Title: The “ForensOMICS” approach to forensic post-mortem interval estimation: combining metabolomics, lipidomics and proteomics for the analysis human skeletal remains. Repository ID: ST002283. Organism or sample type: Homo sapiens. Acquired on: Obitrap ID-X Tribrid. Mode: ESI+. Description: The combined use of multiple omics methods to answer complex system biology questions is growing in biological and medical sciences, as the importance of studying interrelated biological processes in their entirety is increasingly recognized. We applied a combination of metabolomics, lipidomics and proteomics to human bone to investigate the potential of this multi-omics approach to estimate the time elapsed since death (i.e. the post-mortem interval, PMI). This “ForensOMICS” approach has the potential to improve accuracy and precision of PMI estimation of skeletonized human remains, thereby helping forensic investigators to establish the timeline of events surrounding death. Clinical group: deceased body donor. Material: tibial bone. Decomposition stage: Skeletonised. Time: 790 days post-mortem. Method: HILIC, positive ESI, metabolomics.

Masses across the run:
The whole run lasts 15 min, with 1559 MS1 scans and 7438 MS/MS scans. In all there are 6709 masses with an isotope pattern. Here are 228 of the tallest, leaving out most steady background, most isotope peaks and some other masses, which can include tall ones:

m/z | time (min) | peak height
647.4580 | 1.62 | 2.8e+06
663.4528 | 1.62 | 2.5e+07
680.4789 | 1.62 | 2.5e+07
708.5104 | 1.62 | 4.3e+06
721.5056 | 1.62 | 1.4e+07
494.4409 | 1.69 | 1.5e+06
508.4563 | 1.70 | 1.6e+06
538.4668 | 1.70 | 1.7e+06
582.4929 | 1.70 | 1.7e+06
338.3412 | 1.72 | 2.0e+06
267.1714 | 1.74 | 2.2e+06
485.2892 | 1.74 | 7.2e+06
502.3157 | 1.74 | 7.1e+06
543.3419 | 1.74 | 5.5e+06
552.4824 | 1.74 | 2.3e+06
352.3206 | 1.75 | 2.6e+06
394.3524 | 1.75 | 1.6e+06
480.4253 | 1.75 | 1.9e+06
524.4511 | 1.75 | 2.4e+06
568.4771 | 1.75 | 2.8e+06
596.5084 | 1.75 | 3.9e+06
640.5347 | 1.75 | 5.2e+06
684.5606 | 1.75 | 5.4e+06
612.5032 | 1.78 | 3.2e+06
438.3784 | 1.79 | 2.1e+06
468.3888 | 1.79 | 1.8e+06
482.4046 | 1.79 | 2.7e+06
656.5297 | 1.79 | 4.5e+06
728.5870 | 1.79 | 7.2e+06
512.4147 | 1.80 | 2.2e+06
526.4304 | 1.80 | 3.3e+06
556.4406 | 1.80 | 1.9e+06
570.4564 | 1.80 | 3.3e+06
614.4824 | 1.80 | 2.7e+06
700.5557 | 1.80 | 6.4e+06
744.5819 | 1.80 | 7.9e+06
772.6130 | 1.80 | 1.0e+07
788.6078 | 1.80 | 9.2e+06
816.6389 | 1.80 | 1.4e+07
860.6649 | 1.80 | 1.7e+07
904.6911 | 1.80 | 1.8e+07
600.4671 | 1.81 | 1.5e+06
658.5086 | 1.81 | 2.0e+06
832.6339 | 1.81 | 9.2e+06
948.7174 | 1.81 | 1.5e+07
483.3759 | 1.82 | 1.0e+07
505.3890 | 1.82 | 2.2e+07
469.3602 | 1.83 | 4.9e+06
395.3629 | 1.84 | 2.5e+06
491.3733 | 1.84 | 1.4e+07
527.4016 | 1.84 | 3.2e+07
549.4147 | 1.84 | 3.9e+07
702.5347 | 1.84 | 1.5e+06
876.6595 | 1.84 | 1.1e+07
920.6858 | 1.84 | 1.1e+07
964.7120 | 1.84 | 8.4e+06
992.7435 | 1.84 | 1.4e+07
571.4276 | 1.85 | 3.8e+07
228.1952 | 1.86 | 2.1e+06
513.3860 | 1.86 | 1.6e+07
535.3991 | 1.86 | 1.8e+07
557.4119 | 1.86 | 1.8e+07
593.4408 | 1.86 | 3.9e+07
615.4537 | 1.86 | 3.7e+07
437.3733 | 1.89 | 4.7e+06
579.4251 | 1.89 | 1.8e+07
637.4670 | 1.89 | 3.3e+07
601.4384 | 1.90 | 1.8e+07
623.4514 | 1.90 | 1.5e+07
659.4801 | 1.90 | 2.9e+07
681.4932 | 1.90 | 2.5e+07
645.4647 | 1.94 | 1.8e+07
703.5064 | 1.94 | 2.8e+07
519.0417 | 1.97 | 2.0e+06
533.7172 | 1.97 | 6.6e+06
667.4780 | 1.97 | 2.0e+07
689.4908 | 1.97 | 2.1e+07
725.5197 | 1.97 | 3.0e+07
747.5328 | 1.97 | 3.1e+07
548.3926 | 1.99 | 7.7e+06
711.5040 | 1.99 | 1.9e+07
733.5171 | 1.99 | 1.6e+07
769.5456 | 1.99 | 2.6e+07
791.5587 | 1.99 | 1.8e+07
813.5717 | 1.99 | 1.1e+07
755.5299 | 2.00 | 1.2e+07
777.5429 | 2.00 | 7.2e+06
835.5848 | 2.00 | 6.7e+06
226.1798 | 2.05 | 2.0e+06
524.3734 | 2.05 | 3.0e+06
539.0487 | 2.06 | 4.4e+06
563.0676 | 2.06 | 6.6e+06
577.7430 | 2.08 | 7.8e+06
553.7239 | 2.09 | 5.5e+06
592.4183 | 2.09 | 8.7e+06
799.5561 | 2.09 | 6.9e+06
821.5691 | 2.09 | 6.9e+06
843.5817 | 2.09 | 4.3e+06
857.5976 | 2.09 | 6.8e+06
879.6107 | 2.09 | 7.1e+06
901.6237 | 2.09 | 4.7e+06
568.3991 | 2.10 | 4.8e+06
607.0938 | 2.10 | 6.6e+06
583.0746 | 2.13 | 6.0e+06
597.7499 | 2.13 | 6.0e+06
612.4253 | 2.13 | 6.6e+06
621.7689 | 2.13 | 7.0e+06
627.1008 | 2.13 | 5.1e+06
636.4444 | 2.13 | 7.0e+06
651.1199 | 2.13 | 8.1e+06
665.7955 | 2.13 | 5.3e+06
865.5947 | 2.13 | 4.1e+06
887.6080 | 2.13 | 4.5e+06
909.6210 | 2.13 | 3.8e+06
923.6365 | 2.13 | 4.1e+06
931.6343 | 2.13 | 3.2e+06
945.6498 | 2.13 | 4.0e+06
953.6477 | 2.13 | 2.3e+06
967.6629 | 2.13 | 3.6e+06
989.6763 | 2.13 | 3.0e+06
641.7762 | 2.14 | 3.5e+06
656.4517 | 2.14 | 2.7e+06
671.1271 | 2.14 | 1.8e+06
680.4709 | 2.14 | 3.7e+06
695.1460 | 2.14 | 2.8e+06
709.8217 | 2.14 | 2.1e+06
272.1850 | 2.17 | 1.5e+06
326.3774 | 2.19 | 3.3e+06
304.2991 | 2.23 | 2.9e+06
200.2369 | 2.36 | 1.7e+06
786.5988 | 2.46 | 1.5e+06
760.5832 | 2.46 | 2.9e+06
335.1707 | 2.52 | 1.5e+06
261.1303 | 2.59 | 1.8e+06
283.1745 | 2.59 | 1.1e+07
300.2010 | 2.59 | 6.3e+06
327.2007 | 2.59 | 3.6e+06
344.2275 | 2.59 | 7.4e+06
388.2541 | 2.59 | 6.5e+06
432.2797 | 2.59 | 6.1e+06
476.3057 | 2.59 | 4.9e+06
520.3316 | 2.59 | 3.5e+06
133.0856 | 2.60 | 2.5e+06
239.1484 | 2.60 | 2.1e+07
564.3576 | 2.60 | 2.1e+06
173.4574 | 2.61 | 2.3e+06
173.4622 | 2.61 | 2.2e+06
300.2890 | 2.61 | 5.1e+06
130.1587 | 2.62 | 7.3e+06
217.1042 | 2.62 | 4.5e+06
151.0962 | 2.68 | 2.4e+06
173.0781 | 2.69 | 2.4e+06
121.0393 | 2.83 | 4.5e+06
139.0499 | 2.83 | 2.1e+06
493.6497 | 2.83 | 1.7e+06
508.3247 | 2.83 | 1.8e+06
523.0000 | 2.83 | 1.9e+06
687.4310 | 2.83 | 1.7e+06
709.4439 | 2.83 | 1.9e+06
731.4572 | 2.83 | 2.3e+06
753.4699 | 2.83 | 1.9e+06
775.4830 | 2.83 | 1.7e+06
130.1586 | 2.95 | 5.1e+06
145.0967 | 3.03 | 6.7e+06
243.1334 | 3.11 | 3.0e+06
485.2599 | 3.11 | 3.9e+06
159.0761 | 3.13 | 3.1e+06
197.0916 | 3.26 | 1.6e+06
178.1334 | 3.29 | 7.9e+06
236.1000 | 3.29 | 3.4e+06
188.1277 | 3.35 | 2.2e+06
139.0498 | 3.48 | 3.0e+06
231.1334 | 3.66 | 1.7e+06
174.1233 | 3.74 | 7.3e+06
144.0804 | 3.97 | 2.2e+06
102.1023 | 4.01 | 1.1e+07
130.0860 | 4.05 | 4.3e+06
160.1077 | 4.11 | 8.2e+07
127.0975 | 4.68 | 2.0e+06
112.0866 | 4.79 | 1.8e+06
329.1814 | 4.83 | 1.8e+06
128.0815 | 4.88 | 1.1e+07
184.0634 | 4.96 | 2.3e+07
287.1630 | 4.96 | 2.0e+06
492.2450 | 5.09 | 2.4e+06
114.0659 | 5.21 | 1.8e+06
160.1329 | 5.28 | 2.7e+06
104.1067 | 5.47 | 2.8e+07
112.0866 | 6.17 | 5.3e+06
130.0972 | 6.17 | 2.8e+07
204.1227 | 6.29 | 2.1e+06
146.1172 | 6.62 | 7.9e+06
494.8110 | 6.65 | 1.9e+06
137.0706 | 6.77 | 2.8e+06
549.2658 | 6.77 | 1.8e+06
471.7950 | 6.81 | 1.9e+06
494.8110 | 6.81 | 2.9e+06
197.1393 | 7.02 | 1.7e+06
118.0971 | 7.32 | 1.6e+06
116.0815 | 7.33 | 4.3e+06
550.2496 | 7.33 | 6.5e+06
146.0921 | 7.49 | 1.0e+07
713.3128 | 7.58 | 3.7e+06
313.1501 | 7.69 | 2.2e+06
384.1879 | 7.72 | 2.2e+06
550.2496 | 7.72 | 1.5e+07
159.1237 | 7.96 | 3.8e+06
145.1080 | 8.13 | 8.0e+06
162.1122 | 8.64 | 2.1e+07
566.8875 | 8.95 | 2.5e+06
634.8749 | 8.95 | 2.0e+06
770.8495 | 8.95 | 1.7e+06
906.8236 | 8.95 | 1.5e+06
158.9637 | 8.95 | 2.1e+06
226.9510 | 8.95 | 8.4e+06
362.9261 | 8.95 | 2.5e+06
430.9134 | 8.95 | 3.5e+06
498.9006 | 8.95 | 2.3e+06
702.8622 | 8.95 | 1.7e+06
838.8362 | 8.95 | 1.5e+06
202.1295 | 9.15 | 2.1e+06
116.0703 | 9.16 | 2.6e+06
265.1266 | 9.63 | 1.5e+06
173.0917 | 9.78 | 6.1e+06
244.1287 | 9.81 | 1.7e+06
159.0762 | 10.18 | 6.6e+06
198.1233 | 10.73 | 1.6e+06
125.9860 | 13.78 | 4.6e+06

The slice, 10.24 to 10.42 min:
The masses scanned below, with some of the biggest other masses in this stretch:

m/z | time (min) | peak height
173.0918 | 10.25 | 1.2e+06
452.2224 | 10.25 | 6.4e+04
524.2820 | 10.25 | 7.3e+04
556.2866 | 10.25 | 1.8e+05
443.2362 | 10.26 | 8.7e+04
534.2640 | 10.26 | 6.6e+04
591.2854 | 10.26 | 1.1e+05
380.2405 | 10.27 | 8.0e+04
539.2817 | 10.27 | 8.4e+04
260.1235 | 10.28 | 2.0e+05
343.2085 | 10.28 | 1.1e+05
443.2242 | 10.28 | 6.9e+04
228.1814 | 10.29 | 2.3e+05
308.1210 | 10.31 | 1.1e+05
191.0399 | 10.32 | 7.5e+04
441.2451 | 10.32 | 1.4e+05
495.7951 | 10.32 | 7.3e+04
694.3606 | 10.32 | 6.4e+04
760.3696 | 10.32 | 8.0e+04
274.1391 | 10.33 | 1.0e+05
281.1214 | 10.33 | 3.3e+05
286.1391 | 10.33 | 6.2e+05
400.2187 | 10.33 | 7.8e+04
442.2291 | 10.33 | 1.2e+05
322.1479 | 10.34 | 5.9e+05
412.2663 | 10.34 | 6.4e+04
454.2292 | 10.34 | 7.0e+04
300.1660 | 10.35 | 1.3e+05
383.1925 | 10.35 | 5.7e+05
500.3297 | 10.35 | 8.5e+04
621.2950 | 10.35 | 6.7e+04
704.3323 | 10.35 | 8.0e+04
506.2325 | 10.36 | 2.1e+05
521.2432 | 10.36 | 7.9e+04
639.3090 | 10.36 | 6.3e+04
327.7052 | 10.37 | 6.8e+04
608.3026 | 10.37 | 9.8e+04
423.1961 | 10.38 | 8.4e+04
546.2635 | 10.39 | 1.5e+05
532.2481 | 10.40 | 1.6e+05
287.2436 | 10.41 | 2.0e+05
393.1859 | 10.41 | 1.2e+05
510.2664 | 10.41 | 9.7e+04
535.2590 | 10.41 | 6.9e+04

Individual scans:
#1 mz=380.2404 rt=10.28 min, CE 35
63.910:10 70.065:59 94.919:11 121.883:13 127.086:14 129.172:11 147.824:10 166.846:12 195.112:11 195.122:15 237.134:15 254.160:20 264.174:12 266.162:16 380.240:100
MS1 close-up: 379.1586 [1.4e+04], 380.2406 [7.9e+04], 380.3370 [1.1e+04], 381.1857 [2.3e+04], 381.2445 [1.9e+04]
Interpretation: No annotation.

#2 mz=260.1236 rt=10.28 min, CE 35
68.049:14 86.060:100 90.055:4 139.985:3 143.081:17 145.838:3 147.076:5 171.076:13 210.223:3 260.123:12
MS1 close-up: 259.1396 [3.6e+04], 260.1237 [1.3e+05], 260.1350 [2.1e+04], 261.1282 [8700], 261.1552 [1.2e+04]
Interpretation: The ion is C10H18N3O5+. Possibly formed in the source.
Assigned peaks: 68.049 C4H6N+; 86.060 C4H8NO+; 90.055 C3H8NO2+; 143.081 C6H11N2O2+; 147.076 C5H11N2O3+; 171.076 C7H11N2O3+ (C3H7NO2 lost); 260.123 precursor

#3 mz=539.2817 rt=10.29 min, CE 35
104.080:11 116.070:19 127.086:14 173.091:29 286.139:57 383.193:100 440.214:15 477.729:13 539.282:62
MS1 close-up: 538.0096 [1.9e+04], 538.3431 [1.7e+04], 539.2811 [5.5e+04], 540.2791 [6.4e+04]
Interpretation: Likely formula C24H38N6O8 ([M+H]+, ion C24H39N6O8+).
Assigned peaks: 116.070 C5H10NO2+; 127.086 C6H11N2O+; 173.091 C7H13N2O3+; 286.139 C12H20N3O5+; 383.193 C19H29NO7+•; 539.282 precursor
Chance of each structure for C24H38N6O8 [M+H]+: CC(C)C(N)C(=O)NCC(=O)N1CCCC1C(=O)N1CC(O)CC1C(=O)NCC(=O)N1CCCC1C(=O)O (in silico), p=0.19; something else, p=0.81

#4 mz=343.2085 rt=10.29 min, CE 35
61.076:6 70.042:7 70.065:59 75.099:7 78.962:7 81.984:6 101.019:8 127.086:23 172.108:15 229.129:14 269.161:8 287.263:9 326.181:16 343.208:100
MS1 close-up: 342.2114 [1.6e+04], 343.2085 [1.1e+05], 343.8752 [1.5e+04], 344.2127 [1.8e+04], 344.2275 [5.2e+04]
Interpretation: Likely formula C14H26N6O4 ([M+H]+, ion C14H27N6O4+).
Assigned peaks: 61.076 C2H9N2+; 70.065 C4H8N+; 127.086 C6H11N2O+; 172.108 C7H14N3O2+; 229.129 C9H17N4O3+; 326.181 C14H24N5O4+ (NH3 lost); 343.208 precursor

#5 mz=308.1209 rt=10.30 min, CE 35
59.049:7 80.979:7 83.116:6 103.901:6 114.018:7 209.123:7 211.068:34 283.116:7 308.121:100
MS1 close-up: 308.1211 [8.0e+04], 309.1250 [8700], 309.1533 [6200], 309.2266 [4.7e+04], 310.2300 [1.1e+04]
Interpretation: Likely formula C12H19N3O5 ([M+Na]+, ion C12H19N3NaO5+). Likely class: Carboxylic acids and derivatives. Another ion of the same compound would help confirm this.
Assigned peaks: 59.049 C3H7O+; 114.018 C4H4NO3+; 211.068 C7H12N2NaO4+ (C5H7NO lost); 308.121 precursor

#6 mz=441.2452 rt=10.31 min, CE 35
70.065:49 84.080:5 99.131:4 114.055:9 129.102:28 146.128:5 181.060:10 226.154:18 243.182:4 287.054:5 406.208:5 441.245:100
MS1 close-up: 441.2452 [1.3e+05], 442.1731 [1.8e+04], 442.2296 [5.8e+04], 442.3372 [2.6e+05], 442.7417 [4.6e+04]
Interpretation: No confident match or formula.

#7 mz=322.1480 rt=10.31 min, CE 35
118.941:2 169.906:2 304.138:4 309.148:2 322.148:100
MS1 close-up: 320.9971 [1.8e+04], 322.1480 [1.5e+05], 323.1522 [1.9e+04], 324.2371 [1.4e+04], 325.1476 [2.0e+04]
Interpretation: Tentative composition C12H21N5NaO4+. A better scan would help confirm this.

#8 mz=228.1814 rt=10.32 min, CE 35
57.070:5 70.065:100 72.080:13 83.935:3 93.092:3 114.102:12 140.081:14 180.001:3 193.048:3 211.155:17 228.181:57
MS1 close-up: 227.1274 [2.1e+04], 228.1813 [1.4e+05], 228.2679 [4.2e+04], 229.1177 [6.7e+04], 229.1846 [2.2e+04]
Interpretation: Likely formula C10H21N5O ([M+H]+, ion C10H22N5O+). Likely class: Carboxylic acids and derivatives.
Assigned peaks: 57.070 C4H9+; 70.065 C4H8N+; 72.080 C4H10N+; 114.102 C5H12N3+; 140.081 C6H10N3O+ (C4H12N2 lost); 211.155 C10H19N4O+ (NH3 lost); 228.181 precursor
Chance of each structure for C10H21N5O [M+H]+: N=C(N)NCCCCNC(=O)C1CCCN1 (in silico), p=0.16; something else, p=0.84

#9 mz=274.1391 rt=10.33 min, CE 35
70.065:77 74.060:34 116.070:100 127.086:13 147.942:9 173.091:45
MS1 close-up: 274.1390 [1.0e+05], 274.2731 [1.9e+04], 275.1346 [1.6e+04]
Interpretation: Likely formula C11H19N3O5 ([M+H]+, ion C11H20N3O5+).
Assigned peaks: 70.065 C4H8N+; 74.060 C3H8NO+; 116.070 C5H10NO2+; 127.086 C6H11N2O+; 173.091 C7H13N2O3+
Chance of each structure for C11H19N3O5 [M+H]+: Thr-Gly-Pro, CC(O)C(N)C(=O)NCC(=O)N1CCCC1C(=O)O, p=0.35; something else, p=0.65

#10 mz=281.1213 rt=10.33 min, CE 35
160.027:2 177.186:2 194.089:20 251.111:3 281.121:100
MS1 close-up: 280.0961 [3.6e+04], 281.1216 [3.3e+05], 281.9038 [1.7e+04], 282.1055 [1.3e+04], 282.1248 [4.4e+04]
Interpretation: Tentative composition C10H18N4NaO4+.
Assigned peaks: 194.089 C7H13N3NaO2+ (C3H5NO2 lost); 251.111 C9H16N4NaO3+ (CH2O lost); 281.121 precursor
Chance of each structure for C10H18N4O4 [M+Na]+: COCN1C(=O)N(C)C2C1N(C)C(=O)N2CCO, p=0.10; something else, p=0.90

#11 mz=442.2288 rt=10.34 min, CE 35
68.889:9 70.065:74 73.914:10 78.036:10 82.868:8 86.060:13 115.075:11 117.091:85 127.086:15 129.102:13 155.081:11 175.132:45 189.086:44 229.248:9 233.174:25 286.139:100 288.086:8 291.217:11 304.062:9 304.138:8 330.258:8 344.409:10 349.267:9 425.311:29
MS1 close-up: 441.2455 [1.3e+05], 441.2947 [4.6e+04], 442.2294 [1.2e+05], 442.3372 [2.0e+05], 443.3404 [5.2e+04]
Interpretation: No annotation. The spectrum may be mixed.

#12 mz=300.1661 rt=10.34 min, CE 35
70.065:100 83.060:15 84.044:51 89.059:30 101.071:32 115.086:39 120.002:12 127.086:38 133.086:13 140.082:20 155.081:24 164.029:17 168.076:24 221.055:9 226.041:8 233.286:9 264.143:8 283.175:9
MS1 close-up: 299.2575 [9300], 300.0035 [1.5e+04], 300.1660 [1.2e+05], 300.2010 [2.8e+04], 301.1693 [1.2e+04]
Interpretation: Likely formula C12H21N5O4 ([M+H]+, ion C12H22N5O4+).
Assigned peaks: 70.065 C4H8N+; 83.060 C4H7N2+; 84.044 C4H6NO+; 89.059 C4H9O2+; 101.071 C4H9N2O+; 115.086 C5H11N2O+; 127.086 C6H11N2O+; 133.086 C6H13O3+; 140.082 C6H10N3O+; 155.081 C7H11N2O2+; 168.076 C7H10N3O2+
Chance of each structure for C12H21N5O4 [M+H]+: NC(=O)CCC(N)C(=O)NCC(=O)N1CCCC1C(N)=O (in silico), p=0.14; NCC(=O)NC(CCC(N)=O)C(=O)N1CCCC1C(N)=O (in silico), p=0.03; something else, p=0.83

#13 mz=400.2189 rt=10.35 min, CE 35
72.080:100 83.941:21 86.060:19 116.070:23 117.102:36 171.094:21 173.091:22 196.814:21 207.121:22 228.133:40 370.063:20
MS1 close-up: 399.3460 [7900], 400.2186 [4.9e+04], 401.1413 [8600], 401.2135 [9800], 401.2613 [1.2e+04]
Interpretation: Tentative composition C17H30N5O6+. Another ion of the same compound would help confirm this.
Assigned peaks: 72.080 C4H10N+; 86.060 C4H8NO+; 116.070 C5H10NO2+; 117.102 C5H13N2O+; 173.091 C7H13N2O3+; 207.121 C9H19O5+; 228.133 C10H18N3O3+

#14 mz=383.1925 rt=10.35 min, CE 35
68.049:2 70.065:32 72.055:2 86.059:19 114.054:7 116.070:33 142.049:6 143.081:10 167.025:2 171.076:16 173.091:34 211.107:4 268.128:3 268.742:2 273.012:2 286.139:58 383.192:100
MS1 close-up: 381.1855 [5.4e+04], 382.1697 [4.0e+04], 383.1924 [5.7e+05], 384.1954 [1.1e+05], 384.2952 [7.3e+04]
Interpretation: Likely formula C17H26N4O6 ([M+H]+, ion C17H27N4O6+).
Assigned peaks: 70.065 C4H8N+; 86.059 C4H8NO+; 114.054 C5H8NO2+; 116.070 C5H10NO2+; 142.049 C6H8NO3+; 143.081 C6H11N2O2+; 171.076 C7H11N2O3+; 173.091 C7H13N2O3+; 211.107 C10H15N2O3+; 268.128 C12H18N3O4+; 286.139 C12H20N3O5+ (C5H7NO lost); 383.192 precursor
Chance of each structure for C17H26N4O6 [M+H]+: O=C(O)C1CCCN1C(=O)CNC(=O)C1CC(O)CN1C(=O)C1CCCN1 (in silico), p=0.20; something else, p=0.80

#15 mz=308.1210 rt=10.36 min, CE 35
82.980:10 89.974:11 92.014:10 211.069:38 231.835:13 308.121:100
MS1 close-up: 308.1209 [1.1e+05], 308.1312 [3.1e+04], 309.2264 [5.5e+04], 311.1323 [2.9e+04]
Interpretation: Tentative composition C12H19N3NaO5+.
Assigned peaks: 211.069 C7H12N2NaO4+ (C5H7NO lost); 308.121 precursor
Chance of each structure for C12H19N3O5 [M+Na]+: Glycyl-prolyl-hydroxyproline, NCC(=O)N1CCCC1C(=O)N1CC(O)CC1C(=O)O, p=0.47; something else, p=0.53

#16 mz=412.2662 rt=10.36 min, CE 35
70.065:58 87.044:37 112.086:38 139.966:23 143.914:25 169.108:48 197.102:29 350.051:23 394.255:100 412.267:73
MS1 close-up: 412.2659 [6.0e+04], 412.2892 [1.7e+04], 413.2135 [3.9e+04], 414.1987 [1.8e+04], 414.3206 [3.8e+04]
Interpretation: Tentative composition C20H39NNaO6+. A better scan would help confirm this.
Assigned peaks: 70.065 C4H8N+; 87.044 C4H7O2+; 394.255 C20H37NNaO5+ (H2O lost); 412.267 precursor
Chance of each structure for C20H39NO6 [M+Na]+: CCCCCCCCCCCCCC(=O)NC1C(O)OC(CO)C(O)C1O (in silico), p=0.06; sphingofungin B, CCCCCCC(O)CCCCCCC=CC(O)C(O)C(O)C(N)C(=O)O, p=0.06; something else, p=0.88

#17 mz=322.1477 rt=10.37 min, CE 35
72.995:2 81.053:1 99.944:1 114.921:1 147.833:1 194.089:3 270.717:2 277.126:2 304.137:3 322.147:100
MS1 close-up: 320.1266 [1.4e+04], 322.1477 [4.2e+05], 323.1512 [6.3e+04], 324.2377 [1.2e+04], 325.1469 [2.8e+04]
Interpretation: Comes out with scan 12, and together they fit one molecule, C12H21N5O4, as [M+H]+ there and [M+Na]+ here. The ion is then C12H21N5NaO4+.

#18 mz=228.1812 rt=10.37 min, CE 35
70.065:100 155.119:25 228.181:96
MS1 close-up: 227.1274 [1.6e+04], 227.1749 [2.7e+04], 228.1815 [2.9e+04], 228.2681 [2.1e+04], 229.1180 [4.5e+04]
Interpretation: Likely formula C10H21N5O ([M+H]+, ion C10H22N5O+). Likely class: Carboxylic acids and derivatives. A better scan would help confirm this. The spectrum may be mixed.
Assigned peaks: 70.065 C4H8N+; 228.181 precursor
Chance of each structure for C10H21N5O [M+H]+: N=C(N)NCCCCNC(=O)C1CCCN1 (in silico), p=0.14; something else, p=0.86

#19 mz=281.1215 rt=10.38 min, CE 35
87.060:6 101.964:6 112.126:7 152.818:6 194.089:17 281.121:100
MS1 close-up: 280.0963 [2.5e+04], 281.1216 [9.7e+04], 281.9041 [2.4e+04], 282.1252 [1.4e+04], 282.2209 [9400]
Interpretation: Tentative composition C10H18N4NaO4+. A better scan would help confirm this.

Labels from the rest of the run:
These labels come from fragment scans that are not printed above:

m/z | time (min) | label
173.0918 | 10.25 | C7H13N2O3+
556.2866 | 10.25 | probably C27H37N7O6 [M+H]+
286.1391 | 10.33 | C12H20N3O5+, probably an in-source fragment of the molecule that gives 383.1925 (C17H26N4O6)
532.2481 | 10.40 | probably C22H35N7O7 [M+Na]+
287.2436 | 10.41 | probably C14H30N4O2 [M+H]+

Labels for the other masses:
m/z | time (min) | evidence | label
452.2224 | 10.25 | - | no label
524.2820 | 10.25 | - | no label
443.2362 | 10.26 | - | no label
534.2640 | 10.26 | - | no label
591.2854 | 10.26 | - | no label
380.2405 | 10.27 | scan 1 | no label
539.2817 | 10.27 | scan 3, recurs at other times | probably C24H38N6O8 [M+H]+ (perhaps background, or a peak's tail)
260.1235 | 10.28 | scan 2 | C10H18N3O5+
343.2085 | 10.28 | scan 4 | probably C14H26N6O4 [M+H]+
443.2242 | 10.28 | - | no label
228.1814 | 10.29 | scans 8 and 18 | probably C10H21N5O [M+H]+
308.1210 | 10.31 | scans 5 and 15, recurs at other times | probably C12H19N3O5 [M+Na]+ (perhaps background, or a peak's tail)
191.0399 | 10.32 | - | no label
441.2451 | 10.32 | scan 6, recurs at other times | no label (perhaps background, or a peak's tail)
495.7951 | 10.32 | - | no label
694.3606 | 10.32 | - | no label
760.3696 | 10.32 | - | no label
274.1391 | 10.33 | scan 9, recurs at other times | probably C11H19N3O5 [M+H]+ (perhaps background, or a peak's tail)
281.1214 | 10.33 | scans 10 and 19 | tentatively C10H18N4NaO4+
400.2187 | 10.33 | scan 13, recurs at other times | tentatively C17H30N5O6+ (perhaps background, or a peak's tail)
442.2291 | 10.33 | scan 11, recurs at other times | no label (perhaps background, or a peak's tail)
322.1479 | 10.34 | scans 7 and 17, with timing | probably [M+Na]+ of the molecule that gives 300.1660 (C12H21N5O4)
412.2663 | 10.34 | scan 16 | tentatively C20H39NNaO6+
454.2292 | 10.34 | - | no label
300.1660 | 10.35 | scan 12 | probably C12H21N5O4 [M+H]+
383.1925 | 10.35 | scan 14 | probably C17H26N4O6 [M+H]+
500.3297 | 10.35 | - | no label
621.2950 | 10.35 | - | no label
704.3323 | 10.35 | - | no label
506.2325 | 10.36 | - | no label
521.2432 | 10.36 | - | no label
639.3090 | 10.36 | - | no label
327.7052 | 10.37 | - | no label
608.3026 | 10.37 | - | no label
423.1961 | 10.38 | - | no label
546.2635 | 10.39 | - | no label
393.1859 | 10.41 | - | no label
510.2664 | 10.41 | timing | probably [M+H]+ of the molecule that gives 532.2481 (C22H35N7O7)
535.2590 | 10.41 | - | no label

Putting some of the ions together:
- At 10.35 min, 2 masses probably come from one molecule, C17H26N4O6: 383.1925 [M+H]+ and 286.1391 fragment.
- At 10.35 min, 2 masses probably come from one molecule, C12H21N5O4: 300.1660 [M+H]+ and 322.1479 [M+Na]+.
- At 10.40 min, 2 masses probably come from one molecule, C22H35N7O7: 532.2481 [M+Na]+ and 510.2664 [M+H]+.